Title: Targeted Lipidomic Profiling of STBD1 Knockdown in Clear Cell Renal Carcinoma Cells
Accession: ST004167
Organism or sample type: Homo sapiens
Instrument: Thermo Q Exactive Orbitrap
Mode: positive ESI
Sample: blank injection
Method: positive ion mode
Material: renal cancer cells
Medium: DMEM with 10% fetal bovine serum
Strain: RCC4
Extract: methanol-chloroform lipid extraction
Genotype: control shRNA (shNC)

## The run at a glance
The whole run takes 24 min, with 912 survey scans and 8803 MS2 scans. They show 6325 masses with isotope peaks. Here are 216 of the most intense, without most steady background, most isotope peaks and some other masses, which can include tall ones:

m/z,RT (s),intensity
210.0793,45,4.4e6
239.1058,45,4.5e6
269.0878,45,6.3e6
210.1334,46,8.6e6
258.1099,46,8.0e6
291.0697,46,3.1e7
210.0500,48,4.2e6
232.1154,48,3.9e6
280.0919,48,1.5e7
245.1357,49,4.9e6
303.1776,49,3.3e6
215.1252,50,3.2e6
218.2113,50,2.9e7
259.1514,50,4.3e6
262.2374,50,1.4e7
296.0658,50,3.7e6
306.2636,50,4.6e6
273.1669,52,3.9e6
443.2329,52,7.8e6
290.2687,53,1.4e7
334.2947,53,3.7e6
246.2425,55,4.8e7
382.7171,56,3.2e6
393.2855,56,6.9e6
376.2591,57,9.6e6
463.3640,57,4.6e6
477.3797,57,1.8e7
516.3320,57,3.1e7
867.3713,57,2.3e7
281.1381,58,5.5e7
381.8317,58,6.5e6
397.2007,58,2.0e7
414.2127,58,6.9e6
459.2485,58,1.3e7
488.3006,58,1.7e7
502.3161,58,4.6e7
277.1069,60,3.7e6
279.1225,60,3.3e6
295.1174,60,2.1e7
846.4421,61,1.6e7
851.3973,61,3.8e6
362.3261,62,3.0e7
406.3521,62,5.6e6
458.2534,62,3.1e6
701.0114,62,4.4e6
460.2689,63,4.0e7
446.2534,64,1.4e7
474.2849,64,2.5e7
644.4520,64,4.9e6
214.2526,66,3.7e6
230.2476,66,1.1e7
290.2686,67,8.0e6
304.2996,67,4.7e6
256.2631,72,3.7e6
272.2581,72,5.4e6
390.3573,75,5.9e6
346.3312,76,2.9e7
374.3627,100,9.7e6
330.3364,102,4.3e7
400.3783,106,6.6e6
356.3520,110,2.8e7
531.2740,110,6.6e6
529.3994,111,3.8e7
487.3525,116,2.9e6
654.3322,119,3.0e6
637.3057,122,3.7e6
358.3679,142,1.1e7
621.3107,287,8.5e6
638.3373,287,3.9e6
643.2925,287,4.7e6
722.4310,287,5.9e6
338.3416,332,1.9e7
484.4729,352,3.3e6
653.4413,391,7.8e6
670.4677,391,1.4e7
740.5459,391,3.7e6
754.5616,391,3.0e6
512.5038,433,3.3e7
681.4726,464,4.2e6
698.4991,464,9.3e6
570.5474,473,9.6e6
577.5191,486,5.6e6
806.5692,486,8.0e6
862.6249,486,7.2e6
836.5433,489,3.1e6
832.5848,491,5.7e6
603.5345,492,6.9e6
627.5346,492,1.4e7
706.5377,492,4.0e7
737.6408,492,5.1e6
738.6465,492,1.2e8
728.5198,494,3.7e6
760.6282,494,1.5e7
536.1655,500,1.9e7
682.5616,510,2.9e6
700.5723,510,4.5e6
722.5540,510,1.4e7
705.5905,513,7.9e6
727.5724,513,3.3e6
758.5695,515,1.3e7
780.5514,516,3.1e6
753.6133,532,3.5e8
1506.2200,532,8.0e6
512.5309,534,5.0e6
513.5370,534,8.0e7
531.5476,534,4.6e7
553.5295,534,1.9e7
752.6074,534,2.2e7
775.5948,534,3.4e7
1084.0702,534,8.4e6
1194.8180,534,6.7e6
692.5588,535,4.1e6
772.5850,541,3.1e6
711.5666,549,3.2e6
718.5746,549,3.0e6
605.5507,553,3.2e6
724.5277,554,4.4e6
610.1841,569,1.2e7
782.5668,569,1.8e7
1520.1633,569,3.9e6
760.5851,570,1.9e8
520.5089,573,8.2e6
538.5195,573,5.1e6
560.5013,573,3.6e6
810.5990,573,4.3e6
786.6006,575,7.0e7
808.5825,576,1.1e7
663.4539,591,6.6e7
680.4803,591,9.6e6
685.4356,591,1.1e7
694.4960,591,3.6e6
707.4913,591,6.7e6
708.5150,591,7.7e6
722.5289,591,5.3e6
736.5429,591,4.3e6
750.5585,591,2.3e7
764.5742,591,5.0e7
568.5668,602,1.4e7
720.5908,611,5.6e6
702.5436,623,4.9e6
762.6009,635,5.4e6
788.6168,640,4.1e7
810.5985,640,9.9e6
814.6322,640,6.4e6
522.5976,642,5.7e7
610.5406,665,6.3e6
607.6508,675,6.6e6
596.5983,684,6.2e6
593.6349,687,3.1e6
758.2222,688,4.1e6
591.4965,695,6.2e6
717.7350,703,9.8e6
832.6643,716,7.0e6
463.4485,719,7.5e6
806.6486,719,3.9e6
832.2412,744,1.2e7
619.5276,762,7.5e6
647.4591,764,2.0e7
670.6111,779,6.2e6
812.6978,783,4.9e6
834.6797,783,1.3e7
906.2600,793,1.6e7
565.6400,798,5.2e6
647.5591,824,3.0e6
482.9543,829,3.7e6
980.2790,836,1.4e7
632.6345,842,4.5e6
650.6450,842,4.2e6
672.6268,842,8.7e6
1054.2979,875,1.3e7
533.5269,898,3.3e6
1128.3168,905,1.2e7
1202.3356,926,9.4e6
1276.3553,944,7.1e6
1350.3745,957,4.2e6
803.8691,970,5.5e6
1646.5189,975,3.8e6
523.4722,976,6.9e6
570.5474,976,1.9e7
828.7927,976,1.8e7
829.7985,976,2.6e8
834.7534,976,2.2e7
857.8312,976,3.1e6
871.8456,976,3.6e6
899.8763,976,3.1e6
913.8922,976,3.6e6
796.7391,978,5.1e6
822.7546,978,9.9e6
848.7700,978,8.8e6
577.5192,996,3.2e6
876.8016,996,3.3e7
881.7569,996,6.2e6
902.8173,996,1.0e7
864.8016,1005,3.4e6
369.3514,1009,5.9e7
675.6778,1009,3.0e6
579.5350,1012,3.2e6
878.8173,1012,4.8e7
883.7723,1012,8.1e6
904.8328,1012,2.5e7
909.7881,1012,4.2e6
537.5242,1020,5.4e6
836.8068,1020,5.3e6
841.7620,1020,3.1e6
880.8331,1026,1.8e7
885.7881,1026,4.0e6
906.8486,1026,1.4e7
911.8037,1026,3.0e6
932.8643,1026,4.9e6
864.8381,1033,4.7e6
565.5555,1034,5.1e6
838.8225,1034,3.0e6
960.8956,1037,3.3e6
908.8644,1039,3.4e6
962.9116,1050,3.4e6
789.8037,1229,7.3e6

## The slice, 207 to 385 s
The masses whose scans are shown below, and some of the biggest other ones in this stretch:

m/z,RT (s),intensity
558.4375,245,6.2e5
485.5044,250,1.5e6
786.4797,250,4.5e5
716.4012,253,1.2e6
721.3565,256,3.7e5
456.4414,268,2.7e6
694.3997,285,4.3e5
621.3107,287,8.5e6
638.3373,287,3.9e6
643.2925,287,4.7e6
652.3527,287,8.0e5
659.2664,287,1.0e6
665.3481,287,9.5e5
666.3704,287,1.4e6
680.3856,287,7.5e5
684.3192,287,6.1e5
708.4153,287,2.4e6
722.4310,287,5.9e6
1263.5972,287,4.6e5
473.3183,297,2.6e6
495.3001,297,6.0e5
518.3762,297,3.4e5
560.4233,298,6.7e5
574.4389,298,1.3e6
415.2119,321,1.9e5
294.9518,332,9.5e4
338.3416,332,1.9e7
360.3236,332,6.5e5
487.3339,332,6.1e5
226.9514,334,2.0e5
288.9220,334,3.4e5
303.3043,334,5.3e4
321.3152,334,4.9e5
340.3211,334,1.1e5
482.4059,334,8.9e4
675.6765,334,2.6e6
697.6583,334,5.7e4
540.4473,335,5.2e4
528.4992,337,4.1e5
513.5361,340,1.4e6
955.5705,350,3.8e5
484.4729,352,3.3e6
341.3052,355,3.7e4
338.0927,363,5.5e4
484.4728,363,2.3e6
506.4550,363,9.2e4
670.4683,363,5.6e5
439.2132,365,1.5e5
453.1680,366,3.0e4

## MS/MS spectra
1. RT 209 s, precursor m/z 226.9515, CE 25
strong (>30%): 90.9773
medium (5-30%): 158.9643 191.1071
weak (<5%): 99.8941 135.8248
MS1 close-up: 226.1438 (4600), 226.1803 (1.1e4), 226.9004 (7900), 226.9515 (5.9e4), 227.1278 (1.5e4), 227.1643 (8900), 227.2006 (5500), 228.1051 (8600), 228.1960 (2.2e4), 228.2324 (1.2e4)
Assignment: Reads as salt cluster ion. Estimated probability 0.97.

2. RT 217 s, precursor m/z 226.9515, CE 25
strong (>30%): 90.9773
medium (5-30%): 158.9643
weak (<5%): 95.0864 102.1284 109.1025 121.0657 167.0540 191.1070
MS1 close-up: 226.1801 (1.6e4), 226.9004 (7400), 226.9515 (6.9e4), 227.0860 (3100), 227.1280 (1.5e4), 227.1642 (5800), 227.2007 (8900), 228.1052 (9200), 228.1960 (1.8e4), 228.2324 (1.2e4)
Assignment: Reads as salt cluster ion. Estimated probability 0.97.

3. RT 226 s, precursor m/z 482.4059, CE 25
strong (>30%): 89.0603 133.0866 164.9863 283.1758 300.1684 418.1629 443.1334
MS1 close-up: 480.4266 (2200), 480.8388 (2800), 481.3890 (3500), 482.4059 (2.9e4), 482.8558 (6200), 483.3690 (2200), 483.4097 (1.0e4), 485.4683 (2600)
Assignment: Likely formula C25H52O7 ([M+NH4]+, ion C25H56NO7+). Estimated probability 0.93. Class: Organooxygen compounds.
Peaks: 283.1758 C12H27O7+ (loss of C13H29N)

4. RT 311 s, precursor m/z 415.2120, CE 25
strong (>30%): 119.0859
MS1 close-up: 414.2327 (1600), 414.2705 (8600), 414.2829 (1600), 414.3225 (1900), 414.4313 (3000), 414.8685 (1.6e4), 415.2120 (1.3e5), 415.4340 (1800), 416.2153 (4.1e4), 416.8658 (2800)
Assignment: Ion formula C24H31O6+; adduct and structure open. Estimated probability 0.92.
Peaks: 119.0859 C9H11+

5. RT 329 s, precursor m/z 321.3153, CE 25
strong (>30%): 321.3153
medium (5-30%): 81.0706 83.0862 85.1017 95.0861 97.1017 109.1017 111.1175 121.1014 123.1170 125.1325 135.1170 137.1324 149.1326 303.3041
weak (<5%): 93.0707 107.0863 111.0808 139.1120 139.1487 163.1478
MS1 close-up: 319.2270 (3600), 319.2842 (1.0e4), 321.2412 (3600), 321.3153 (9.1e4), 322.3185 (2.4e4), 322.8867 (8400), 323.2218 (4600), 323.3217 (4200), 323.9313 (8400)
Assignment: Ion formula C22H41O+; adduct and structure open. May be an in-source fragment. Estimated probability 1.00.
Peaks: 81.0706 C6H9+; 83.0862 C6H11+; 85.1017 C6H13+; 93.0707 C7H9+; 95.0861 C7H11+; 97.1017 C7H13+; 107.0863 C8H11+; 109.1017 C8H13+; 111.0808 C7H11O+; 111.1175 C8H15+; 121.1014 C9H13+; 123.1170 C9H15+ (loss of C13H26O); 125.1325 C9H17+ (loss of C13H24O); 135.1170 C10H15+ (loss of C12H26O); 137.1324 C10H17+ (loss of C12H24O); 139.1120 C9H15O+ (loss of C13H26); 139.1487 C10H19+ (loss of C12H22O); 149.1326 C11H17+ (loss of C11H24O); 321.3153 C22H41O+ (precursor)

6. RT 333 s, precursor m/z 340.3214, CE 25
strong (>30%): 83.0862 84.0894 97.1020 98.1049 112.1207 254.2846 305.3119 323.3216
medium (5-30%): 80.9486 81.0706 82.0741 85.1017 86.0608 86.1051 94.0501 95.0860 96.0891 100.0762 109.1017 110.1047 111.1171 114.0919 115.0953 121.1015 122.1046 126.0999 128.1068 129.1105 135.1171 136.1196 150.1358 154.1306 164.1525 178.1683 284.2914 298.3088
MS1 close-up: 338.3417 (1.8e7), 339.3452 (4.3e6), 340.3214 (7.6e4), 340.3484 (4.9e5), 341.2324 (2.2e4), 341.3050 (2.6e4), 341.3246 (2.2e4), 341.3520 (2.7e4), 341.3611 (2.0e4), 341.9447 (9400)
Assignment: Best ion formula, uncertain: C21H42NO2+. The spectrum may be mixed.

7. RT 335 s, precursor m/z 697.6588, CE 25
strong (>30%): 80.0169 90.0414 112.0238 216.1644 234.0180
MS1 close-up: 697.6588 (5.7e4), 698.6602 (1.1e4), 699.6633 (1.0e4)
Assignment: Ion formula C44H86N2NaO2+; adduct and structure open. This ion alone may not settle the call.

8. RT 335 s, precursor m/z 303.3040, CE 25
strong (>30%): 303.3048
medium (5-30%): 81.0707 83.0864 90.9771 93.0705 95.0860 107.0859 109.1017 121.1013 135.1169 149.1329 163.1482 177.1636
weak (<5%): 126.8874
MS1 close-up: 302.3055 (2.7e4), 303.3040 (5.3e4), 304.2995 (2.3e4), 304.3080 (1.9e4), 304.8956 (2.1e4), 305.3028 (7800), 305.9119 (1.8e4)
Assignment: Comes out with scan 5, and together they fit one molecule, C22H40O, as [M+H]+ there and [M+H-H2O]+ here. The ion is then C22H39+.
Peaks: 81.0707 C6H9+; 83.0864 C6H11+; 93.0705 C7H9+; 95.0860 C7H11+; 107.0859 C8H11+ (loss of C14H28); 109.1017 C8H13+ (loss of C14H26); 121.1013 C9H13+ (loss of C13H26); 135.1169 C10H15+ (loss of C12H24); 149.1329 C11H17+ (loss of C11H22); 163.1482 C12H19+ (loss of C10H20); 303.3048 C22H39+ (precursor)

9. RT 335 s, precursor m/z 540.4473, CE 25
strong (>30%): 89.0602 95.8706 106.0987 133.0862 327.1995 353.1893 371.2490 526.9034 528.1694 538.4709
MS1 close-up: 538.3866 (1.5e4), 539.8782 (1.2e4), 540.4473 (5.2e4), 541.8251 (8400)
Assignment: Likely formula C28H58O8 ([M+NH4]+, ion C28H62NO8+).

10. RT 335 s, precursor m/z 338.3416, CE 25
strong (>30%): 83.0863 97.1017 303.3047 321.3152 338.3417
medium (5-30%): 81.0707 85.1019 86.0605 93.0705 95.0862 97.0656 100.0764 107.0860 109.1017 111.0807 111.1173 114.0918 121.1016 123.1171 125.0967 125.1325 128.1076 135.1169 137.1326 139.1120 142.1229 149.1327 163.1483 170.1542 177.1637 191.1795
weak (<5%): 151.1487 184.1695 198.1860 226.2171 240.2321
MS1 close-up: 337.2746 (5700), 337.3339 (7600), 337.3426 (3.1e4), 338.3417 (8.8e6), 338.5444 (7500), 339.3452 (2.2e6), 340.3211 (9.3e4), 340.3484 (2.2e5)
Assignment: Appears at about the same time as scan 5, and the two masses fit one molecule, C22H40O, as [M+H]+ there and [M+NH4]+ here. The ion is then C22H44NO+.
Peaks: 81.0707 C6H9+; 83.0863 C6H11+; 85.1019 C6H13+; 86.0605 C4H8NO+; 93.0705 C7H9+; 95.0862 C7H11+; 97.0656 C6H9O+; 97.1017 C7H13+; 100.0764 C5H10NO+; 107.0860 C8H11+; 109.1017 C8H13+; 111.0807 C7H11O+; 111.1173 C8H15+; 114.0918 C6H12NO+; 121.1016 C9H13+; 123.1171 C9H15+; 125.0967 C8H13O+; 125.1325 C9H17+; 128.1076 C7H14NO+; 135.1169 C10H15+; 137.1326 C10H17+; 139.1120 C9H15O+ (loss of C13H29N); 142.1229 C8H16NO+ (loss of C14H28); 149.1327 C11H17+; 151.1487 C11H19+ (loss of C11H25NO); 163.1483 C12H19+; 170.1542 C10H20NO+ (loss of C12H24); 177.1637 C13H21+; 184.1695 C11H22NO+ (loss of C11H22); 198.1860 C12H24NO+ (loss of C10H20); 226.2171 C14H28NO+ (loss of C8H16); 338.3417 C22H44NO+ (precursor)

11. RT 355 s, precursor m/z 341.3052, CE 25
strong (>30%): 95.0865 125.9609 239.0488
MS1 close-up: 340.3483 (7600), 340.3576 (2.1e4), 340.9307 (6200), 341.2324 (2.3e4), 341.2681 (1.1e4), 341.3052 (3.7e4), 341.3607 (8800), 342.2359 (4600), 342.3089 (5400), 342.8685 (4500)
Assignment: Best ion formula, uncertain: C21H41O3+. The spectrum may be mixed.

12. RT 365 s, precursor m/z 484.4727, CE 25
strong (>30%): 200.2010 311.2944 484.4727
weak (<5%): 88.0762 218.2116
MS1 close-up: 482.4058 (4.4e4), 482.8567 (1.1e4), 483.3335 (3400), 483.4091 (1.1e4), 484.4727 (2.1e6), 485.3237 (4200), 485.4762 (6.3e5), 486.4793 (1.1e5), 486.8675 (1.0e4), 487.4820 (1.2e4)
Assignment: Best ion formula, uncertain: C30H62NO3+. A better scan would help confirm this. Estimated probability 0.86.
Peaks: 200.2010 C12H26NO+; 218.2116 C12H28NO2+; 484.4727 C30H62NO3+ (precursor)

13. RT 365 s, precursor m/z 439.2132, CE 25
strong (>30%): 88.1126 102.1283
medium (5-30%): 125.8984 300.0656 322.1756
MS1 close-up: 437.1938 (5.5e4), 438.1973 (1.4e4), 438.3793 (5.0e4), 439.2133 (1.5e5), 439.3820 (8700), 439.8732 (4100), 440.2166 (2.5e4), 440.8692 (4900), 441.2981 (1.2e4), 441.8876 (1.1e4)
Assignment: Small ions: 102.1283 C6H16N+, 88.1126 C5H14N+. No formula scored well. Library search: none.

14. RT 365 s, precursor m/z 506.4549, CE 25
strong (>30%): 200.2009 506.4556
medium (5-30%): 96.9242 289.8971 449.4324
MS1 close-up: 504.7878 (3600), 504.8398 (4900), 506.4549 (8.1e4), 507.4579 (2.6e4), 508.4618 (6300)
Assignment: Best ion formula, uncertain: C30H61NNaO3+. This ion alone may not settle the call. Estimated probability 0.86.
Peaks: 200.2009 C12H26NO+; 506.4556 C30H61NNaO3+ (precursor)

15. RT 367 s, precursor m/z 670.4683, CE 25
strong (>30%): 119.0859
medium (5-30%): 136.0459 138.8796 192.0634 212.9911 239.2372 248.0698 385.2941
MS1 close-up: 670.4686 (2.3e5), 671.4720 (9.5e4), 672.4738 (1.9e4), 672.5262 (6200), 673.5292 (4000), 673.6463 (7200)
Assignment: Likely formula C40H60O7 ([M+NH4]+, ion C40H64NO7+). A better scan would help confirm this. Estimated probability 0.75.
Peaks: 119.0859 C9H11+; 239.2372 C16H31O+

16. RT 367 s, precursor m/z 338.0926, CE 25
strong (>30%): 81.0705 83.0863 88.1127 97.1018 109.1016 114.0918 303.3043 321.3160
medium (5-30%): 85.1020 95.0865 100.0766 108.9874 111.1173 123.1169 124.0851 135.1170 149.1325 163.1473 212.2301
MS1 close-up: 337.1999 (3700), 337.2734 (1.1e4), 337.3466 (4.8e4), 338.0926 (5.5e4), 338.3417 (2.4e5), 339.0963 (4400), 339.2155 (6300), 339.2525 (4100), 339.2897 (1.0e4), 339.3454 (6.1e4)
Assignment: Small ions: 135.1170 C10H15+, 123.1169 C9H15+, 114.0918 C6H12NO+, 111.1173 C8H15+, 109.1016 C8H13+, 100.0766 C5H10NO+, 97.1018 C7H13+, 95.0865 C7H11+, 88.1127 C5H14N+, 85.1020 C6H13+, 83.0863 C6H11+, 81.0705 C6H9+. No formula scored well. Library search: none. The spectrum may be mixed.

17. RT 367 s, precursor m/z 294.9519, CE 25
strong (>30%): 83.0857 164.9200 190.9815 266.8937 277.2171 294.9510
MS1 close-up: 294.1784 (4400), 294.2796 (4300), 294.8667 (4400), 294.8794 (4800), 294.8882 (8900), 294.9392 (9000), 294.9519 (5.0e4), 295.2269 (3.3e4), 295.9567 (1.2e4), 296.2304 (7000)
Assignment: Reads as inorganic or metal-containing ion. Estimated probability 0.65. The spectrum may be mixed.

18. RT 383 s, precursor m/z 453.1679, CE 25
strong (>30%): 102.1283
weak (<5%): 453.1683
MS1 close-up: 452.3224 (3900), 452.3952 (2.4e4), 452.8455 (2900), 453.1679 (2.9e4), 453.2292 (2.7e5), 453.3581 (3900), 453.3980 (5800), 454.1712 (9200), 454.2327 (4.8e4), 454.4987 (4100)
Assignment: Best ion formula, uncertain: C24H30KO6+. This ion alone may not settle the call. Much of the strong signal is not assigned to this ion. The spectrum may be mixed.

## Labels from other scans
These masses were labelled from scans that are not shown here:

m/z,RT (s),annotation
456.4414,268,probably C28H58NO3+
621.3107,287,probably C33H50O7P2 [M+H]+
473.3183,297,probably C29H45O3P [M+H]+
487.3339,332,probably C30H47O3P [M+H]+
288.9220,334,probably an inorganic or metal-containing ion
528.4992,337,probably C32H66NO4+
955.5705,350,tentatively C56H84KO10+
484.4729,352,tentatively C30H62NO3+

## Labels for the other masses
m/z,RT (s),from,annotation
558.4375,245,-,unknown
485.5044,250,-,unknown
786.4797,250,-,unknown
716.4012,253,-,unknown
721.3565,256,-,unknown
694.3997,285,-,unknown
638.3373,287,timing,probably [M+NH4]+ of the molecule that gives 621.3107 (C33H50O7P2)
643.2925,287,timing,probably [M+Na]+ of the molecule that gives 621.3107 (C33H50O7P2)
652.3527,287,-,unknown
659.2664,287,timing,probably [M+K]+ of the molecule that gives 621.3107 (C33H50O7P2)
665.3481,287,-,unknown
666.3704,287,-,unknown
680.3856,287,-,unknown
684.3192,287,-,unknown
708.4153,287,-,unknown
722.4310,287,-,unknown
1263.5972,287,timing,probably [2M+Na]+ of the molecule that gives 621.3107 (C33H50O7P2)
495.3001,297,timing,probably [M+Na]+ of the molecule that gives 473.3183 (C29H45O3P)
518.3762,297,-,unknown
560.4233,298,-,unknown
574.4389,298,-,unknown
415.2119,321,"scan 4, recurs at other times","C24H31O6+ (perhaps background, or a peak's tail)"
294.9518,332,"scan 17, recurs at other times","probably an inorganic or metal-containing ion (perhaps background, or a peak's tail)"
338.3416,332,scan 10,"C22H44NO+, which with 360.3236, 675.6765 and 321.3152 fits [M+H]+ of C22H43NO"
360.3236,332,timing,probably [M+Na]+ of the molecule that gives 338.3416 (C22H43NO)
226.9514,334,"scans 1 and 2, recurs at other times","probably a salt cluster ion (perhaps background, or a peak's tail)"
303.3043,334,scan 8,C22H39+
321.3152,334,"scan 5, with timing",probably [M+H-NH3]+ of the molecule that gives 338.3416 (C22H43NO)
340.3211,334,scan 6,tentatively C21H42NO2+ (the spectrum may be mixed)
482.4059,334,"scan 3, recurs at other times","probably C25H52O7 [M+NH4]+ (perhaps background, or a peak's tail)"
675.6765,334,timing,probably [2M+H]+ of the molecule that gives 338.3416 (C22H43NO)
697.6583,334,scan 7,probably C44H86N2NaO2+
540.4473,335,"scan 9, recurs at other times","probably C28H58O8 [M+NH4]+ (perhaps background, or a peak's tail)"
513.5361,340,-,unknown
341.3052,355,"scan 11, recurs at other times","tentatively C21H41O3+ (the spectrum may be mixed) (perhaps background, or a peak's tail)"
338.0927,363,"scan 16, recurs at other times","unknown (perhaps background, or a peak's tail)"
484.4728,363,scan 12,tentatively C30H62NO3+
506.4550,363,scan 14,tentatively C30H61NNaO3+
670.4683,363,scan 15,probably C40H60O7 [M+NH4]+
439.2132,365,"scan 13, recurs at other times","unknown (perhaps background, or a peak's tail)"
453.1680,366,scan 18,tentatively C24H30KO6+ (the spectrum may be mixed)

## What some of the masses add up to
- At 287 s, 5 masses probably come from one molecule, C33H50O7P2: 621.3107 [M+H]+, 643.2925 [M+Na]+, 638.3373 [M+NH4]+, 659.2664 [M+K]+ and 1263.5972 [2M+Na]+.
- At 297 s, 2 masses probably come from one molecule, C29H45O3P: 473.3183 [M+H]+ and 495.3001 [M+Na]+.
- At 332 s, 4 masses probably come from one molecule, C22H43NO: 338.3416 [M+H]+, 360.3236 [M+Na]+, 675.6765 [2M+H]+ and 321.3152 [M+H-NH3]+.